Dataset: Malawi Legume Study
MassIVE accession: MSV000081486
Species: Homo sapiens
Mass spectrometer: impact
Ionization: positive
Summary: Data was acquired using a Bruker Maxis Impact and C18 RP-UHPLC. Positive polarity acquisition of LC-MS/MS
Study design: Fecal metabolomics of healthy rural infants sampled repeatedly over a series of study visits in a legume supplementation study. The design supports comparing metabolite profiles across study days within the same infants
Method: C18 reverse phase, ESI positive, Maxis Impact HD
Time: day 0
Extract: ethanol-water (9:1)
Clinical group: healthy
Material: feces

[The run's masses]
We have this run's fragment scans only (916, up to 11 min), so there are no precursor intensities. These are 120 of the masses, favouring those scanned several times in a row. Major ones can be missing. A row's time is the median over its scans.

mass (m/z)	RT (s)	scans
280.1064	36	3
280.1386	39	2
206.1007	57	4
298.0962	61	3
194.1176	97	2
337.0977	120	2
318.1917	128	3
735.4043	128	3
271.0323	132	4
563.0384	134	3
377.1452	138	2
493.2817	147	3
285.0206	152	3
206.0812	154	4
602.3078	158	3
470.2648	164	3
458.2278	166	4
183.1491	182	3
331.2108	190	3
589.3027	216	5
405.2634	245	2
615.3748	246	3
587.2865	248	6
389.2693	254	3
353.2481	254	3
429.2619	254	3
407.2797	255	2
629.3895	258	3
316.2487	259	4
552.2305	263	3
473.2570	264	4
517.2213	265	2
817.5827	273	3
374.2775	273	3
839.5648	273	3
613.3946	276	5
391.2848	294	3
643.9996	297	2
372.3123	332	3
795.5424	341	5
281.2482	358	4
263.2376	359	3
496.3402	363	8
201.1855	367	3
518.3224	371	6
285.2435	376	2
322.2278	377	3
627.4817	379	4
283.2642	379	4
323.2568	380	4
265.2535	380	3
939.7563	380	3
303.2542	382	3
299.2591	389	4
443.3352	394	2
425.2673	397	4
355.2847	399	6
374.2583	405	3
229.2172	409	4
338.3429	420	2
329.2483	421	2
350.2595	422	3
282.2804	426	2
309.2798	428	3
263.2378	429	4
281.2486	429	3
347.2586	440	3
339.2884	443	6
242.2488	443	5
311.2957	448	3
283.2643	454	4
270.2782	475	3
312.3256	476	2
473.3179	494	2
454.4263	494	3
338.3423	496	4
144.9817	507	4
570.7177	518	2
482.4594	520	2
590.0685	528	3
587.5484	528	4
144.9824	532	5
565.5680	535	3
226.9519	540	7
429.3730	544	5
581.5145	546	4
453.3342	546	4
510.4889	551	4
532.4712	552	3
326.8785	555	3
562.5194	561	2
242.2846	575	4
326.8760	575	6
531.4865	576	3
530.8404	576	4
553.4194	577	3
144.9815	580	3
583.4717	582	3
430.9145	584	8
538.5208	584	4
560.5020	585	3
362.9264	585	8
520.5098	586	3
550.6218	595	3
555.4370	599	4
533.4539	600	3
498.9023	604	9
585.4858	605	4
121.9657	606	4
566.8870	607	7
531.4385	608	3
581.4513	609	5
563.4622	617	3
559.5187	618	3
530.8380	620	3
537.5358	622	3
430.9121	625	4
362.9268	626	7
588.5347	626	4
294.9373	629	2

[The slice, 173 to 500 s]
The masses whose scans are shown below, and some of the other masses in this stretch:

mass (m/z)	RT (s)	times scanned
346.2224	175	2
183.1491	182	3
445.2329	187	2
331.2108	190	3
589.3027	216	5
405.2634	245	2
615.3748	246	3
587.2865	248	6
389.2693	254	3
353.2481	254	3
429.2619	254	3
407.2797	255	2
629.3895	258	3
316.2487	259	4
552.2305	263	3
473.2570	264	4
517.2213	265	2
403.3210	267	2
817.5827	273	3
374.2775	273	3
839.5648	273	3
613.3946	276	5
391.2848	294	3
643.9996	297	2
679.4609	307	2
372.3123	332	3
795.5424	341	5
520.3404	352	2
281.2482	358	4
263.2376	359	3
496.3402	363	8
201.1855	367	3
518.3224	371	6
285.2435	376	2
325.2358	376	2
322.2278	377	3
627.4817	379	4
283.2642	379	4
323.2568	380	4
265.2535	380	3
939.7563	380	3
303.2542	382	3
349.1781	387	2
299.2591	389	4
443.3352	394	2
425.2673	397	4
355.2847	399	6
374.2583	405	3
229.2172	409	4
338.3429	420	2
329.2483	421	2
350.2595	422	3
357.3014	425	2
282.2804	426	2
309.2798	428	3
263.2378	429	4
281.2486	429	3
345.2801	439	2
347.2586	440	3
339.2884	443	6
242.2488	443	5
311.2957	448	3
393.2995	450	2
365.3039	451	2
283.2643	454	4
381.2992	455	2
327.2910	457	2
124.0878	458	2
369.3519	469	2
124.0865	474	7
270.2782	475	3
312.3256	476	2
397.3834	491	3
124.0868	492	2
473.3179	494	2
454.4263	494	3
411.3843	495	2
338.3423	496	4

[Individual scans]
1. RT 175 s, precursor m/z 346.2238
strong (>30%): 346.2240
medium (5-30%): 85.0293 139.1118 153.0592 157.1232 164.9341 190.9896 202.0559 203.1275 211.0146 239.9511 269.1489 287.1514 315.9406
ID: Ion formula probably C17H32NO6+. A better scan would help confirm this.

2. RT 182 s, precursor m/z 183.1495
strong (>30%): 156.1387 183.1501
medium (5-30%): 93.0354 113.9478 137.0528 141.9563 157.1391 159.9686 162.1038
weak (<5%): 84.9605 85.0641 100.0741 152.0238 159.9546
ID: Likely formula C10H18N2O ([M+H]+, ion C10H19N2O+). A better scan would help confirm this.
Fragment ions: 183.1501 C10H19N2O+ precursor; 156.1387 C9H18NO+

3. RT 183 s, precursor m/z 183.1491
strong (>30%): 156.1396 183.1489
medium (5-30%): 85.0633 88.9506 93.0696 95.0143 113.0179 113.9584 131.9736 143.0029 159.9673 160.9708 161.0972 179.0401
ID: Ion formula probably C10H19N2O+.

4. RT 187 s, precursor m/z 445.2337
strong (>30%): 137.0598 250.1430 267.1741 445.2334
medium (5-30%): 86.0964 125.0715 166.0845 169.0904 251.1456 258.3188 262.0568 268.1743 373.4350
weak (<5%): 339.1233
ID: Ion formula probably C24H33N2O6+.
Candidates for C24H32N2O6 [M+H]+, with the chance of each: 0.39 JBIR-94, COc1cc(CCC(=O)NCCCCNC(=O)CCc2ccc(O)c(OC)c2)ccc1O; 0.61 other
Fragment ions: 268.1743 C11H26NO6+; 267.1741 C19H23O+; 250.1430 C14H20NO3+; 137.0598 C8H9O2+; 125.0715 C6H9N2O+; 86.0964 C5H12N+

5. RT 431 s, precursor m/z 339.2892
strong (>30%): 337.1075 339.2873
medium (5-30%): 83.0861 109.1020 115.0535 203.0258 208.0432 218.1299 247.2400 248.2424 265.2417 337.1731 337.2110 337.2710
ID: Composition C21H39O3+; not identified further. A better scan would help confirm this.

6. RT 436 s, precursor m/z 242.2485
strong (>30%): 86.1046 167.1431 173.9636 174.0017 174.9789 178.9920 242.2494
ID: Ion formula probably C15H32NO+. A better scan would help confirm this.

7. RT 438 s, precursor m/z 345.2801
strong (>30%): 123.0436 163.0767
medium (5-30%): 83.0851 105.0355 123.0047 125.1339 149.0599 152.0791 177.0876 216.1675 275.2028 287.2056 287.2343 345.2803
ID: Ion formula probably C23H37O2+.
Candidates for C23H36O2 [M+H]+, with the chance of each: 0.08 4-[(11E,14E)-heptadeca-11,14-dienyl]benzene-1,2-diol, CCC=CCC=CCCCCCCCCCCc1ccc(O)c(O)c1; 0.05 4-[(10Z,13Z)-heptadeca-10,13-dienyl]benzene-1,2-diol, CCCC=CCC=CCCCCCCCCCc1ccc(O)c(O)c1; 0.05 4-[(8Z,11Z)-heptadeca-8,11-dienyl]benzene-1,2-diol, CCCCCC=CCC=CCCCCCCCc1ccc(O)c(O)c1; 0.03 5-((8Z,11Z)-heptadeca-8,11-dien-1-yl)resorcinol, CCCCCC=CCC=CCCCCCCCc1cc(O)cc(O)c1; 0.79 other
Fragment ions: 345.2803 C23H37O2+ precursor; 149.0599 C9H9O2+; 123.0436 C7H7O2+; 83.0851 C6H11+

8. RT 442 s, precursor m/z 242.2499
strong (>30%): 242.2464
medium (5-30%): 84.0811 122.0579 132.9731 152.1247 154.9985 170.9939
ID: Ion formula probably C15H32NO+. A better scan would help confirm this.

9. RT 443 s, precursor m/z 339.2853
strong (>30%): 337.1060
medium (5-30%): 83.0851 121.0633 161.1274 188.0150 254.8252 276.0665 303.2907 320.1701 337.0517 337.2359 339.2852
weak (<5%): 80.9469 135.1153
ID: Ion formula probably C19H40NaO3+. Another ion of the same compound would help confirm this. Some main peaks are unassigned, so the spectrum may be mixed.

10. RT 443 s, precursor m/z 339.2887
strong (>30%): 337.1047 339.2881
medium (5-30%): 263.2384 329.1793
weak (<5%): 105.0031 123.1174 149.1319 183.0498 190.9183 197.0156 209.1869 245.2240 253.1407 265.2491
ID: Ion formula probably C21H39O3+. A better scan would help confirm this.

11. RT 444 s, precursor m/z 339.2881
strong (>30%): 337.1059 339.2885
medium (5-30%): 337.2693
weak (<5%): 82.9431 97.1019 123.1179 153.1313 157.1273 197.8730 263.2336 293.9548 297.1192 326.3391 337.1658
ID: Ion formula probably C21H39O3+. A better scan would help confirm this.

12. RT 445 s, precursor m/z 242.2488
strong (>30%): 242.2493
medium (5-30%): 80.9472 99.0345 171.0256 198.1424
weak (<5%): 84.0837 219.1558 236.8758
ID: Ion formula probably C15H32NO+. A better scan would help confirm this.

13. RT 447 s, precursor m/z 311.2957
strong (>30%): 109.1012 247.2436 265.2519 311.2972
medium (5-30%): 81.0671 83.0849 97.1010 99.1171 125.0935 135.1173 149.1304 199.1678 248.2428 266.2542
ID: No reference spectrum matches. Formula candidates: C20H39O2+, score 0.91. Top candidate: [M+H]+ of C20H38O2. Assuming C20H39O2+: assigned ions: 265.2519 C18H33O+, 247.2436 C18H31+, 199.1678 C12H23O2+, 135.1173 C10H15+, 109.1012 C8H13+, 99.1171 C7H15+, 97.1010 C7H13+, 83.0849 C6H11+. Mass differences fit C2H6O to 265.2519.

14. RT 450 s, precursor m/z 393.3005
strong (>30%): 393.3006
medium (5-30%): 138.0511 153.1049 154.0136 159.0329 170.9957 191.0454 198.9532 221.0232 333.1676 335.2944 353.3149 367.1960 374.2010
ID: Ion formula probably C24H41O4+. A better scan would help confirm this.

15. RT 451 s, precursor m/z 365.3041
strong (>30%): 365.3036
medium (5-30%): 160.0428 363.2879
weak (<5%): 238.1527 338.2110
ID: Ion formula probably C23H41O3+. A better scan would help confirm this.

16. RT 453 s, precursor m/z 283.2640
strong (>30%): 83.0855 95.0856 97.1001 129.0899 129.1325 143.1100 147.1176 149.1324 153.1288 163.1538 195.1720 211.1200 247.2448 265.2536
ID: Composition C18H35O2+; not identified further.

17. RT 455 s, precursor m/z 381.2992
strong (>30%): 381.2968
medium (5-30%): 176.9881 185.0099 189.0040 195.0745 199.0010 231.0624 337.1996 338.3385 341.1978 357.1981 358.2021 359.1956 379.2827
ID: Ion formula probably C23H41O4+. A better scan would help confirm this.

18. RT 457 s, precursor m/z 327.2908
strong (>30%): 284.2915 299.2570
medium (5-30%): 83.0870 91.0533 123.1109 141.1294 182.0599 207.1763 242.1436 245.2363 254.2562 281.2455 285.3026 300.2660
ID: Ion formula probably C20H39O3+.
Candidates for C20H38O3 [M+H]+, with the chance of each: 0.07 ethyl 8-(3-octyloxiran-2-yl)octanoate, CCCCCCCCC1OC1CCCCCCCC(=O)OCC; 0.93 other
Fragment ions: 299.2570 C18H35O3+; 281.2455 C18H33O2+; 91.0533 C7H7+

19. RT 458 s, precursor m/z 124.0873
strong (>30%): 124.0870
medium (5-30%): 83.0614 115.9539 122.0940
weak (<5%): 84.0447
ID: Composition C6H10N3+; not identified further. A better scan would help confirm this.

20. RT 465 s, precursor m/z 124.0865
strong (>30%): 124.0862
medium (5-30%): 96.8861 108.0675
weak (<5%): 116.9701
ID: Ion formula probably C6H10N3+.

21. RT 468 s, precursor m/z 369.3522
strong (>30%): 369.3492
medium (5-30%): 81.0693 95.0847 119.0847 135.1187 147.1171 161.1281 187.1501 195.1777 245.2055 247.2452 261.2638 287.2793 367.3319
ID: Tentatively Cholesterol, CC(C)CCCC(C)C1CCC2C3CC=C4CC(O)CCC4(C)C3CCC12C or a related isomer (C27H46O, [M+H-H2O]+).

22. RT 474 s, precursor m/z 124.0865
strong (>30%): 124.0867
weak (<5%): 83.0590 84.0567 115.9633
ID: Composition C6H10N3+; not identified further. A better scan would help confirm this.

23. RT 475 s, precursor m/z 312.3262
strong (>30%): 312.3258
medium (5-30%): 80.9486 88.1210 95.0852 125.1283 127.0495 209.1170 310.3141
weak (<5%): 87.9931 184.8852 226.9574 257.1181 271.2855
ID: Ion formula probably C20H42NO+. A better scan would help confirm this.

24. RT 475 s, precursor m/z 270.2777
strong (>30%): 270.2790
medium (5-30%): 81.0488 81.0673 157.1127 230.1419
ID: Ion formula probably C17H36NO+. A better scan would help confirm this.

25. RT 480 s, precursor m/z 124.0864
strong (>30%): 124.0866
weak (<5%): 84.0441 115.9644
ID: Composition C6H10N3+; not identified further. A better scan would help confirm this.

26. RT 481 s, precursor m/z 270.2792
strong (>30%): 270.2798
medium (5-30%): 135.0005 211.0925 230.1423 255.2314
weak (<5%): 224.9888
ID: Ion formula probably C17H36NO+.

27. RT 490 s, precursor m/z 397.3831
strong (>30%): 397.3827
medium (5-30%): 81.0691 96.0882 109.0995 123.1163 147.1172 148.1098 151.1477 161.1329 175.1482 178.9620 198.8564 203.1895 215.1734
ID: Ion formula probably C29H49+.

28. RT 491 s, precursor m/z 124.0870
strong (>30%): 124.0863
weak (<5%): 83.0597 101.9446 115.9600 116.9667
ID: Composition C6H10N3+; not identified further.

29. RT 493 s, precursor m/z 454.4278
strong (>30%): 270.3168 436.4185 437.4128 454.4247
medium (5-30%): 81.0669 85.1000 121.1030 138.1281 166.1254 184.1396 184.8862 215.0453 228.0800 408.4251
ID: Ion formula probably C28H56NO3+.

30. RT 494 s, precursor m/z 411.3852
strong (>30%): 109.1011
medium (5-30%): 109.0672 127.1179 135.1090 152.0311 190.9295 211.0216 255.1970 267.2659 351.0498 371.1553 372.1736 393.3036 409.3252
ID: Likely formula C26H50O3 ([M+H]+, ion C26H51O3+). A better scan would help confirm this.
Fragment ions: 267.2659 C18H35O+; 255.1970 C15H27O3+; 109.1011 C8H13+

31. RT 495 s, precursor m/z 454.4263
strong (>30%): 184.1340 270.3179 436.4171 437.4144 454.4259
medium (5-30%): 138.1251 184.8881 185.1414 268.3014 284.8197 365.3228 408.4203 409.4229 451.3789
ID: Composition C28H56NO3+; not identified further. A better scan would help confirm this.
Candidates for C28H55NO3 [M+H]+, with the chance of each: 0.12 10-(octadecylamino)-10-oxodecanoic acid, CCCCCCCCCCCCCCCCCCNC(=O)CCCCCCCCC(=O)O; 0.88 other
Fragment ions: 454.4259 C28H56NO3+ precursor; 436.4171 C28H54NO2+; 408.4203 C27H54NO+; 268.3014 C18H38N+; 184.1340 C10H18NO2+

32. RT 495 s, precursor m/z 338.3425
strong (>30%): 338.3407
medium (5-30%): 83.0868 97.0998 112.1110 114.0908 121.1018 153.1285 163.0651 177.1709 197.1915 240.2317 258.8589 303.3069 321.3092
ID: Likely the lipid FA 22:1 amide (C22H43NO, [M+H]+).

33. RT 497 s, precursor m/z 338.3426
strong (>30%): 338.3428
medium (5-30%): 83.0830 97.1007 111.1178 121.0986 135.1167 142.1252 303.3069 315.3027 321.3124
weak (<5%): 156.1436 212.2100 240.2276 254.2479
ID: Likely formula C22H43NO ([M+H]+, ion C22H44NO+).

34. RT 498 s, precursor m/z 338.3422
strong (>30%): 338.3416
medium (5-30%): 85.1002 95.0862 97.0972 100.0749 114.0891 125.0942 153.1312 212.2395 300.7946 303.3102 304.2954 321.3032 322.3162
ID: Likely the lipid FA 22:1 amide (C22H43NO, [M+H]+).

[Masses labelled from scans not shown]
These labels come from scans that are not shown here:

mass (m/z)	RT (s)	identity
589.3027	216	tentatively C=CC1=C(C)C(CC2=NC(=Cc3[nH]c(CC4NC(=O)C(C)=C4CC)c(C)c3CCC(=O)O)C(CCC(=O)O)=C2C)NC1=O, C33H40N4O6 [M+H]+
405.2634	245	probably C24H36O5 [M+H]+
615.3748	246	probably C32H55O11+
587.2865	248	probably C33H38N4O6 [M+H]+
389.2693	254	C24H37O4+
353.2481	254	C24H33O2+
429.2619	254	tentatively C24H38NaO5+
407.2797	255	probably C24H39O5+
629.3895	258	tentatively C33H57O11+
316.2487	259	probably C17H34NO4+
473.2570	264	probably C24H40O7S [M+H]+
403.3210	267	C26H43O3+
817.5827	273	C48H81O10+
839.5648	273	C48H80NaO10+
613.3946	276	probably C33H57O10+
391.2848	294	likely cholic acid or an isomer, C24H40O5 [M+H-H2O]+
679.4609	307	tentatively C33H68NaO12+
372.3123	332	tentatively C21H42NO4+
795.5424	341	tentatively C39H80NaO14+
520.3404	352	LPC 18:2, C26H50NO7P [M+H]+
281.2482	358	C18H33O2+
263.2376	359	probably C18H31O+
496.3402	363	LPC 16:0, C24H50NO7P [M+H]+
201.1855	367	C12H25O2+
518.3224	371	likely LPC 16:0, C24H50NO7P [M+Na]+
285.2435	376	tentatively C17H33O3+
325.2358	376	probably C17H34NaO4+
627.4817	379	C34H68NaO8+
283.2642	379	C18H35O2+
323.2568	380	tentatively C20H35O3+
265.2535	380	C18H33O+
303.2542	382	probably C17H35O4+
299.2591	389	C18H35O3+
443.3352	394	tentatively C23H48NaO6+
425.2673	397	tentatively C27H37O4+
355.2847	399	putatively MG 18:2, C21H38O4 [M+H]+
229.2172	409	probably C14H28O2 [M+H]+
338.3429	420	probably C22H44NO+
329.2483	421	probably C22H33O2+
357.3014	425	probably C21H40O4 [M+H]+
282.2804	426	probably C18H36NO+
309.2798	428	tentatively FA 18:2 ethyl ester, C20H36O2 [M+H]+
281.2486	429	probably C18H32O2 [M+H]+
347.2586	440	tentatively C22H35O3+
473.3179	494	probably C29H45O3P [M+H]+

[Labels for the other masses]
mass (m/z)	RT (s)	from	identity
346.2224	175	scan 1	tentatively C17H32NO6+
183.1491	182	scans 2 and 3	probably C10H18N2O [M+H]+
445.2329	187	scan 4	tentatively C24H33N2O6+
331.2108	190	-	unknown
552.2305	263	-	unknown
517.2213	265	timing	probably [M+2Na-H]+ of the molecule that gives 473.2570 (C24H40O7S)
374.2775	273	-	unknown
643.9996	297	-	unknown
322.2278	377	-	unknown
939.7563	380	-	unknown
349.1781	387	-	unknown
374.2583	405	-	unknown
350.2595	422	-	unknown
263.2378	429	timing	probably [M+H-H2O]+ of the molecule that gives 281.2486 (C18H32O2)
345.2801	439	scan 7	tentatively C23H37O2+
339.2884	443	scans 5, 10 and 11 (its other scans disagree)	probably C21H39O3+
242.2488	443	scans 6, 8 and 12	tentatively C15H32NO+
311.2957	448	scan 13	unknown
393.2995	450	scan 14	tentatively C24H41O4+
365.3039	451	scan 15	tentatively C23H41O3+
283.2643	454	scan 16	probably C18H35O2+
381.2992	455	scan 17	tentatively C23H41O4+
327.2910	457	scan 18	tentatively C20H39O3+
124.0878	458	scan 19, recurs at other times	probably C6H10N3+ (perhaps background, or a peak's tail)
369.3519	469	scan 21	tentatively Cholesterol or an isomer, C27H46O [M+H-H2O]+
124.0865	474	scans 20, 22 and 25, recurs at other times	tentatively C6H10N3+ (perhaps background, or a peak's tail)
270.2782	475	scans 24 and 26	tentatively C17H36NO+
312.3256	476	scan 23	tentatively C20H42NO+
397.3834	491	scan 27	tentatively C29H49+
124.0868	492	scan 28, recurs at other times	probably C6H10N3+ (perhaps background, or a peak's tail)
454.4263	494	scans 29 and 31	tentatively C28H56NO3+
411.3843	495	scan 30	probably C26H50O3 [M+H]+
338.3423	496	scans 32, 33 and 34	likely FA 22:1 amide, C22H43NO [M+H]+, usually a lab contaminant

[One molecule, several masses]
- At 264 s, 2 masses probably come from one molecule, C24H40O7S: 473.2570 [M+H]+ and 517.2213 [M+2Na-H]+.
- At 429 s, 2 masses probably come from one molecule, C18H32O2: 281.2486 [M+H]+ and 263.2378 [M+H-H2O]+.